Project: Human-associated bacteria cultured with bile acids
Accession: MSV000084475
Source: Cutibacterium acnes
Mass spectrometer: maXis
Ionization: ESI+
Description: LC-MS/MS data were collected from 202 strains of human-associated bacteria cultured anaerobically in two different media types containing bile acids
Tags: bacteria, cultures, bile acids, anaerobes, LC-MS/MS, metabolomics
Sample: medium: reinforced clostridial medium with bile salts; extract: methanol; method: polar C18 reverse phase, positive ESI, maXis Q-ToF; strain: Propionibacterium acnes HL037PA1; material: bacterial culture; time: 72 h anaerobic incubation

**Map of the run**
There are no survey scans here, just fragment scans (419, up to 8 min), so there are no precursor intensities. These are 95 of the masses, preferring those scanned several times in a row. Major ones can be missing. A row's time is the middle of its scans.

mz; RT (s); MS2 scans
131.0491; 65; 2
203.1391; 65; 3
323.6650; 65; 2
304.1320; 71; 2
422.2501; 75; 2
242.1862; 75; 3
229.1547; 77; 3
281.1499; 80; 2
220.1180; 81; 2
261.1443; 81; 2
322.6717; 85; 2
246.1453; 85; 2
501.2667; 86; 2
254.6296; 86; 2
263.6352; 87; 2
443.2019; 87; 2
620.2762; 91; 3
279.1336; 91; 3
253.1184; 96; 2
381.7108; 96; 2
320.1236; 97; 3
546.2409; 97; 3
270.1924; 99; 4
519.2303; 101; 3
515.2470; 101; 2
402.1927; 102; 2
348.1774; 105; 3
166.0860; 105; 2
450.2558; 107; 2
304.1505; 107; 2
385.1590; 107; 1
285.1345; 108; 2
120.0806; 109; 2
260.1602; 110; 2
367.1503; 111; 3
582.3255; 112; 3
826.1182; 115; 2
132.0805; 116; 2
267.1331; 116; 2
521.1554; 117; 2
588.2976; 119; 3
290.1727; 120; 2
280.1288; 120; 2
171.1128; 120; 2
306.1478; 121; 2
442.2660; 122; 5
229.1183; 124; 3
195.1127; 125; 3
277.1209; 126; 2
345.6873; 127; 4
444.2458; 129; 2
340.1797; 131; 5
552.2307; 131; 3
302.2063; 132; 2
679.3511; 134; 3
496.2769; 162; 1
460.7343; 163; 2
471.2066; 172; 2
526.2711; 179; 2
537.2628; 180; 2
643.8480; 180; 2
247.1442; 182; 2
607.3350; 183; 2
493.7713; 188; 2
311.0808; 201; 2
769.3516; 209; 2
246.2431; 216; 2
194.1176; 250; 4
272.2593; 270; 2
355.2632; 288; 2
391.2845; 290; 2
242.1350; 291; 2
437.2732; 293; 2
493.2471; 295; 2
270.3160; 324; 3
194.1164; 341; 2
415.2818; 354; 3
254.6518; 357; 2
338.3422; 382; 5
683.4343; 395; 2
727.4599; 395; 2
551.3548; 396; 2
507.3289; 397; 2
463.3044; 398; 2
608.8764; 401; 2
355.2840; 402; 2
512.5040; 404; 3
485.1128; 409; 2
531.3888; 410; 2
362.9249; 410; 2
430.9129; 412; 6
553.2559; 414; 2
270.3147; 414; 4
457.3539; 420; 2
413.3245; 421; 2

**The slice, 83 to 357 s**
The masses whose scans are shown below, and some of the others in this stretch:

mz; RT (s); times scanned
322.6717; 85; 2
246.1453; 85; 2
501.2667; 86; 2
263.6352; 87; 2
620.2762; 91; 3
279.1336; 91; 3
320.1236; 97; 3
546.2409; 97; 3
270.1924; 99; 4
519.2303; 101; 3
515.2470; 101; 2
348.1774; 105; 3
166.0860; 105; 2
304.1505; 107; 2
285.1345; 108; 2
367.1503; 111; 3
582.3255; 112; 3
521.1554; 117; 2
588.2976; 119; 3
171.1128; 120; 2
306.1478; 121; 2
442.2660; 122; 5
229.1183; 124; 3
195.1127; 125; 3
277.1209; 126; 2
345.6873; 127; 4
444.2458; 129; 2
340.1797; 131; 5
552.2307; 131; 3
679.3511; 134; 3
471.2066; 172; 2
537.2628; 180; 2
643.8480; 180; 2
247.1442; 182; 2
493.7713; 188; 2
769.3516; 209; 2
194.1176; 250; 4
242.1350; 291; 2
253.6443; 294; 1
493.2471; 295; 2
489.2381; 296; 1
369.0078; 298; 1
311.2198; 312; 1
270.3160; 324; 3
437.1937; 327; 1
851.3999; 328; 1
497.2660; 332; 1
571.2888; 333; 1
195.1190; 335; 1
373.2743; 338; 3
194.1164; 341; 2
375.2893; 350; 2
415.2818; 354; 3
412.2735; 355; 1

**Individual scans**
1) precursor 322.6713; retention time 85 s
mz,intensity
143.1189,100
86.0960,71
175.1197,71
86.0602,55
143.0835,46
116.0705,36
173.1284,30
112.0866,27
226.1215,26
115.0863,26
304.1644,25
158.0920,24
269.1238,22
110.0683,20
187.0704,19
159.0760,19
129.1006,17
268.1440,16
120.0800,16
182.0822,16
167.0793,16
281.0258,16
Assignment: By mass alone: 120.0800 C8H10N+, 116.0705 C5H10NO2+, 115.0863 C5H11N2O+, 112.0866 C5H10N3+, 86.0960 C5H12N+, 86.0602 C4H8NO+.

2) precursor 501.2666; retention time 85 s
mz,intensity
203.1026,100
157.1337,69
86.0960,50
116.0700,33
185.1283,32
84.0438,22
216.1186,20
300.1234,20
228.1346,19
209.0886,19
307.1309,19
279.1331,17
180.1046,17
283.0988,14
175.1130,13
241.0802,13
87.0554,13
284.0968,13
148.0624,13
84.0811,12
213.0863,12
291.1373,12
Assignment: Best ion formula, uncertain: C21H37N6O8+. Estimated probability 0.53.
Possible structures for C21H36N6O8 [M+H]+ (probability): CC(C)CC(NC(=O)C(C)N)C(=O)NC(CC(N)=O)C(=O)NC(CO)C(=O)N1CCCC1C(=O)O 0.14; CC(C)CC(NC(=O)C(C)N)C(=O)NC(CCC(N)=O)C(=O)NC(CC(=O)O)C(=O)NC(C)C=O 0.04; something else 0.82
Peak formulas, by exact mass: 84.0438: C4H6NO+; 84.0811: C5H10N+; 86.0960: C5H12N+; 87.0554: C3H7N2O+; 116.0700: C5H10NO2+; 148.0624: C6H6N5+; 157.1337: C8H17N2O+; 185.1283: C9H17N2O2+; 203.1026: C8H15N2O4+; 209.0886: C5H13N4O5+; 213.0863: C9H13N2O4+; 228.1346: C10H18N3O3+; 279.1331: C14H19N2O4+; 283.0988: C6H15N6O7+; 307.1309: C18H17N3O2+•

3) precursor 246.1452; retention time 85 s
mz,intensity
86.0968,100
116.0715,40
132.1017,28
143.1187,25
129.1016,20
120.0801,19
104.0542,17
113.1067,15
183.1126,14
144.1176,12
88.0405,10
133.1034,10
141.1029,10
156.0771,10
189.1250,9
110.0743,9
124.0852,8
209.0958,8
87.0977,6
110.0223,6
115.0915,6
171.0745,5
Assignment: Ion C10H20N3O4+, likely [M+H]+ of C10H19N3O4; structure open. Estimated probability 0.82.
Possible structures for C10H19N3O4 [M+H]+ (probability): Gly-Gly-Ile, CCC(C)C(NC(=O)CNC(=O)CN)C(=O)O 0.32; Gly-Gly-Leu, CC(C)CC(NC(=O)CNC(=O)CN)C(=O)O 0.08; Gly-Leu-Gly, CC(C)CC(NC(=O)CN)C(=O)NCC(=O)O 0.07; Gly-Ile-Gly, CCC(C)C(NC(=O)CN)C(=O)NCC(=O)O 0.04; something else 0.49
Peak formulas, by exact mass: 86.0968: C5H12N+; 113.1067: C6H13N2+; 116.0715: C5H10NO2+; 120.0801: C8H10N+; 129.1016: C6H13N2O+; 132.1017: C6H14NO2+; 141.1029: C7H13N2O+; 143.1187: C7H15N2O+; 156.0771: C6H10N3O2+ (C4H10O2 lost); 183.1126: C9H15N2O2+ (CH5NO2 lost)

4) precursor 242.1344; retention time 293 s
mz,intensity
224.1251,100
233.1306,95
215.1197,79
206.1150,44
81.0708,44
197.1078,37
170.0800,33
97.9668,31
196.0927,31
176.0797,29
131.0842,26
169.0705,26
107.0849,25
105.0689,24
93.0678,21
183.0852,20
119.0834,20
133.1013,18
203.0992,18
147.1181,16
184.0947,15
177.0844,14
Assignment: Losses from the precursor: C2H6O to 196.0927. By mass alone: 81.0708 C6H9+.

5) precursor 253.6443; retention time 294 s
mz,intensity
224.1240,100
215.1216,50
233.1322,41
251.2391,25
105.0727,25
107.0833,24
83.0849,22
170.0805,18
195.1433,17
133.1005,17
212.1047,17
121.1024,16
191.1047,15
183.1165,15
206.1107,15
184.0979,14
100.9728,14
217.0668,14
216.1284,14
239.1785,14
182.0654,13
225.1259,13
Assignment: Unknown.

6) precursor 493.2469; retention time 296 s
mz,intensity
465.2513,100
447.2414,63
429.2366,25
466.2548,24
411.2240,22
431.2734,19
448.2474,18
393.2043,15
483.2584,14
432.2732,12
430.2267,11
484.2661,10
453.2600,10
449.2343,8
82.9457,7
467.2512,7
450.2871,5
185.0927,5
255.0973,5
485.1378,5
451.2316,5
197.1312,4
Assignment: Best ion formula, uncertain: C27H33N4O5+. A better scan would help confirm this. Estimated probability 0.80.
Peak formulas, by exact mass: 185.0927: C8H13N2O3+; 255.0973: C11H15N2O5+; 447.2414: C26H31N4O3+ (CH2O2 lost); 451.2316: C25H31N4O4+ (C2H2O lost); 465.2513: C26H33N4O4+ (CO lost)

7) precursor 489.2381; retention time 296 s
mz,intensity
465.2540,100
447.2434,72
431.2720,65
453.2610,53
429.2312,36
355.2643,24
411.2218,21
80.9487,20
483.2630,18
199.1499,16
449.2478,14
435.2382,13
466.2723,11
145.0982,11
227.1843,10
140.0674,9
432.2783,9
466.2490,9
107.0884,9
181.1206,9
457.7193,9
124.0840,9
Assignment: Losses from the precursor: HCl to 453.2610.

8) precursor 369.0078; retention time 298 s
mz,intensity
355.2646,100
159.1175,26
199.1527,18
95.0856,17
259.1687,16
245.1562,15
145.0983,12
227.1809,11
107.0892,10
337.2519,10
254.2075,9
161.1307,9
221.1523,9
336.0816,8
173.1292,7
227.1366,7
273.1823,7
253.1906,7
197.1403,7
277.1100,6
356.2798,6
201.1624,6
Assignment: By mass alone: 159.1175 C12H15+, 95.0856 C7H11+.

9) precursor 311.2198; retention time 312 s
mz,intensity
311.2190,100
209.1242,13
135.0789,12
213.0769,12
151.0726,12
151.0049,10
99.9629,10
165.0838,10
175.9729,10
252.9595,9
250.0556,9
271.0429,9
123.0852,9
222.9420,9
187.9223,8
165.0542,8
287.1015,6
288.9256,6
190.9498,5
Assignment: Best ion formula, uncertain: C16H32NaO4+. Another ion of the same compound would help confirm this.

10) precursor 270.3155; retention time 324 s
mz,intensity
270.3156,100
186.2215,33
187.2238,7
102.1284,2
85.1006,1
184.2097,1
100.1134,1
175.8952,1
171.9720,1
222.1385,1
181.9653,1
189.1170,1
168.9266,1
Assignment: Ion formula C18H40N+; adduct and structure open. Estimated probability 0.98. Class: Organonitrogen compounds. A better scan would help confirm this.
Peak formulas, by exact mass: 85.1006: C6H13+; 102.1284: C6H16N+; 186.2215: C12H28N+ (C6H12 lost); 270.3156: C18H40N+ precursor

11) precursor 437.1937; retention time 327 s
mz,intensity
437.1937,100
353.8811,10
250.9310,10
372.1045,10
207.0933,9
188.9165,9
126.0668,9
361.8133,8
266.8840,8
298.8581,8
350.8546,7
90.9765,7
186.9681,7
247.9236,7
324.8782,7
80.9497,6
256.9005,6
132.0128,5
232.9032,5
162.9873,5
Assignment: Best ion formula, uncertain: C24H30NaO6+. A better scan would help confirm this.

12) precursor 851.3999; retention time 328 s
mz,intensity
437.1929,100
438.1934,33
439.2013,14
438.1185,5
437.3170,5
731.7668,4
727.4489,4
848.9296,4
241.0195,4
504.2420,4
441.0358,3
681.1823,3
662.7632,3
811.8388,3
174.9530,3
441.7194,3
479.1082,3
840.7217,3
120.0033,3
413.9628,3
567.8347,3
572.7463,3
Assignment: Best ion formula, uncertain: C48H60NaO12+. A better scan would help confirm this. Estimated probability 0.71.
Peak formulas, by exact mass: 437.1929: C24H30NaO6+; 439.2013: C31H28NaO+

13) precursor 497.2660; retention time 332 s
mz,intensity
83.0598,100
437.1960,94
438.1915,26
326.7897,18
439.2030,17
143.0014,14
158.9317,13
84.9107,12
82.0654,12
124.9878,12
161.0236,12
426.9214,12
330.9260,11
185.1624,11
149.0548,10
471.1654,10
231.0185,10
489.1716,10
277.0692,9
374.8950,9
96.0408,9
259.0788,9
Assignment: Losses from the precursor: C3H9N to 438.1915. By mass alone: 83.0598 C4H7N2+, 82.0654 C5H8N+.

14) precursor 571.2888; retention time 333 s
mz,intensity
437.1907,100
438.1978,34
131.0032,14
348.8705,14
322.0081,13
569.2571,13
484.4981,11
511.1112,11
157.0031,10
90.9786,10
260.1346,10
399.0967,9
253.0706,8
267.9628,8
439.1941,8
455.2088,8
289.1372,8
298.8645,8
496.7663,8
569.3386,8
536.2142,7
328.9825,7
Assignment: Best ion formula, uncertain: C32H43O9+. A better scan would help confirm this. Much of the strong signal is not assigned to this ion.

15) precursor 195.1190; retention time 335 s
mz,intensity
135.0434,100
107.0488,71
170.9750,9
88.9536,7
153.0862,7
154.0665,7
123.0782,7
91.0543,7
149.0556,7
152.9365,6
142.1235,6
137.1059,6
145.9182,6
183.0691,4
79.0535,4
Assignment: By mass alone: 91.0543 C7H7+.

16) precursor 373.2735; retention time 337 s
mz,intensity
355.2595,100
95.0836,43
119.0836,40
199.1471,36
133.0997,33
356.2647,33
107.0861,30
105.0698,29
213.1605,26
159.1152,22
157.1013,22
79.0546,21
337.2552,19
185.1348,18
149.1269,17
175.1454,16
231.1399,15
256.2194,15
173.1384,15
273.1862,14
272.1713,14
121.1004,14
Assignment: Ion formula C24H37O3+; adduct and structure open. Much of the strong signal is not assigned to this ion.

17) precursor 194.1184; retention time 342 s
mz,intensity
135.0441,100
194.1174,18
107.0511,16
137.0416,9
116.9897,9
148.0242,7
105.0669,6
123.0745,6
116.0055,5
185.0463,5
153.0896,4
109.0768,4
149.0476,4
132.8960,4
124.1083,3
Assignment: Ion formula C11H16NO2+; adduct and structure open. A better scan would help confirm this. Estimated probability 0.97.
Peak formulas, by exact mass: 135.0441: C8H7O2+ (C3H9N lost); 194.1174: C11H16NO2+ precursor

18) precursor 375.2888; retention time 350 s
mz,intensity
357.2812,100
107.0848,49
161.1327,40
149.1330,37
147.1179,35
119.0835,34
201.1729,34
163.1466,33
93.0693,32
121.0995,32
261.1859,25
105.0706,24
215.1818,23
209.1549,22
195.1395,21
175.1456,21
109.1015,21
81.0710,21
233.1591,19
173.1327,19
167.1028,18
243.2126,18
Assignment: Ion formula C24H39O3+; adduct and structure open.

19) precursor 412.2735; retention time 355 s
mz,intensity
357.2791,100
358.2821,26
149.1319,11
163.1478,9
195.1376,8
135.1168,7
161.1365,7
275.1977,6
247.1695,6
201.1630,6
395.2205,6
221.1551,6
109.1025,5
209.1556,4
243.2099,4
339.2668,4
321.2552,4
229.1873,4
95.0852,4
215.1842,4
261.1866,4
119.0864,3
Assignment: By mass alone: 163.1478 C12H19+, 149.1319 C11H17+, 135.1168 C10H15+.

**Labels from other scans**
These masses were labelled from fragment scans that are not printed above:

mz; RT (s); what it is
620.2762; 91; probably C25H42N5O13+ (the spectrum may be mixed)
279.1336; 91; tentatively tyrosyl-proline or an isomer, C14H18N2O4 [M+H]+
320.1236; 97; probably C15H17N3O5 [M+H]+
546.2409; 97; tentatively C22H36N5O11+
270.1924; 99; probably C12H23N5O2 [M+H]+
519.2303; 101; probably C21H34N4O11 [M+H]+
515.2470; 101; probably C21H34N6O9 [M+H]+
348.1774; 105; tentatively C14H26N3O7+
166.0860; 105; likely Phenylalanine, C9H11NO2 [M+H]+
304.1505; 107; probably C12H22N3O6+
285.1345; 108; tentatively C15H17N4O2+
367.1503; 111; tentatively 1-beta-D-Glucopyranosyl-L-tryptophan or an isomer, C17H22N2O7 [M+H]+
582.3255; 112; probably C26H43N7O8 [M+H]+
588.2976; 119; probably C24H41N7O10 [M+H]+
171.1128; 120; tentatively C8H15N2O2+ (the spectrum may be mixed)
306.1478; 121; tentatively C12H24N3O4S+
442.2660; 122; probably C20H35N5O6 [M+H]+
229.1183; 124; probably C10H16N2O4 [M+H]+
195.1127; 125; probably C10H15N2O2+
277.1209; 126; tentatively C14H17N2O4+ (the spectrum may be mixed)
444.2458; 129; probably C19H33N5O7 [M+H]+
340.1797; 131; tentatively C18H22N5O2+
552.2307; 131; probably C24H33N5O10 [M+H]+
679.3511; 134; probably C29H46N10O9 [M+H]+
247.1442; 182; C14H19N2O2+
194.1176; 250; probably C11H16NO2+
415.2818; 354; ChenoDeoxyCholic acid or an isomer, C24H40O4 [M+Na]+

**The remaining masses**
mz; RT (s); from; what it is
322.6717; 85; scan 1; unassigned
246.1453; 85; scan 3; probably C10H19N3O4 [M+H]+
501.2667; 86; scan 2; tentatively C21H37N6O8+
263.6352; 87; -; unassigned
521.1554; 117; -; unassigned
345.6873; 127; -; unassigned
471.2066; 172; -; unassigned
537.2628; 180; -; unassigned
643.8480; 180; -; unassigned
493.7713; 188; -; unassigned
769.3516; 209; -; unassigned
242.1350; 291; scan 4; unassigned
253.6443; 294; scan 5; unassigned
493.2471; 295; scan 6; tentatively C27H33N4O5+
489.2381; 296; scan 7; unassigned
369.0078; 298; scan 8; unassigned
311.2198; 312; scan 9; tentatively C16H32NaO4+
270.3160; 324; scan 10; probably C18H40N+
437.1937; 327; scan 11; tentatively C24H30NaO6+
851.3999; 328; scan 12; tentatively C48H60NaO12+
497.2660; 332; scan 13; unassigned
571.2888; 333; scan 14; tentatively C32H43O9+ (the spectrum may be mixed)
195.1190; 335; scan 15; unassigned
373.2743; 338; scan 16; probably C24H37O3+ (the spectrum may be mixed)
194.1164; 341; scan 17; probably C11H16NO2+
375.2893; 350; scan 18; probably C24H39O3+
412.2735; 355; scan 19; unassigned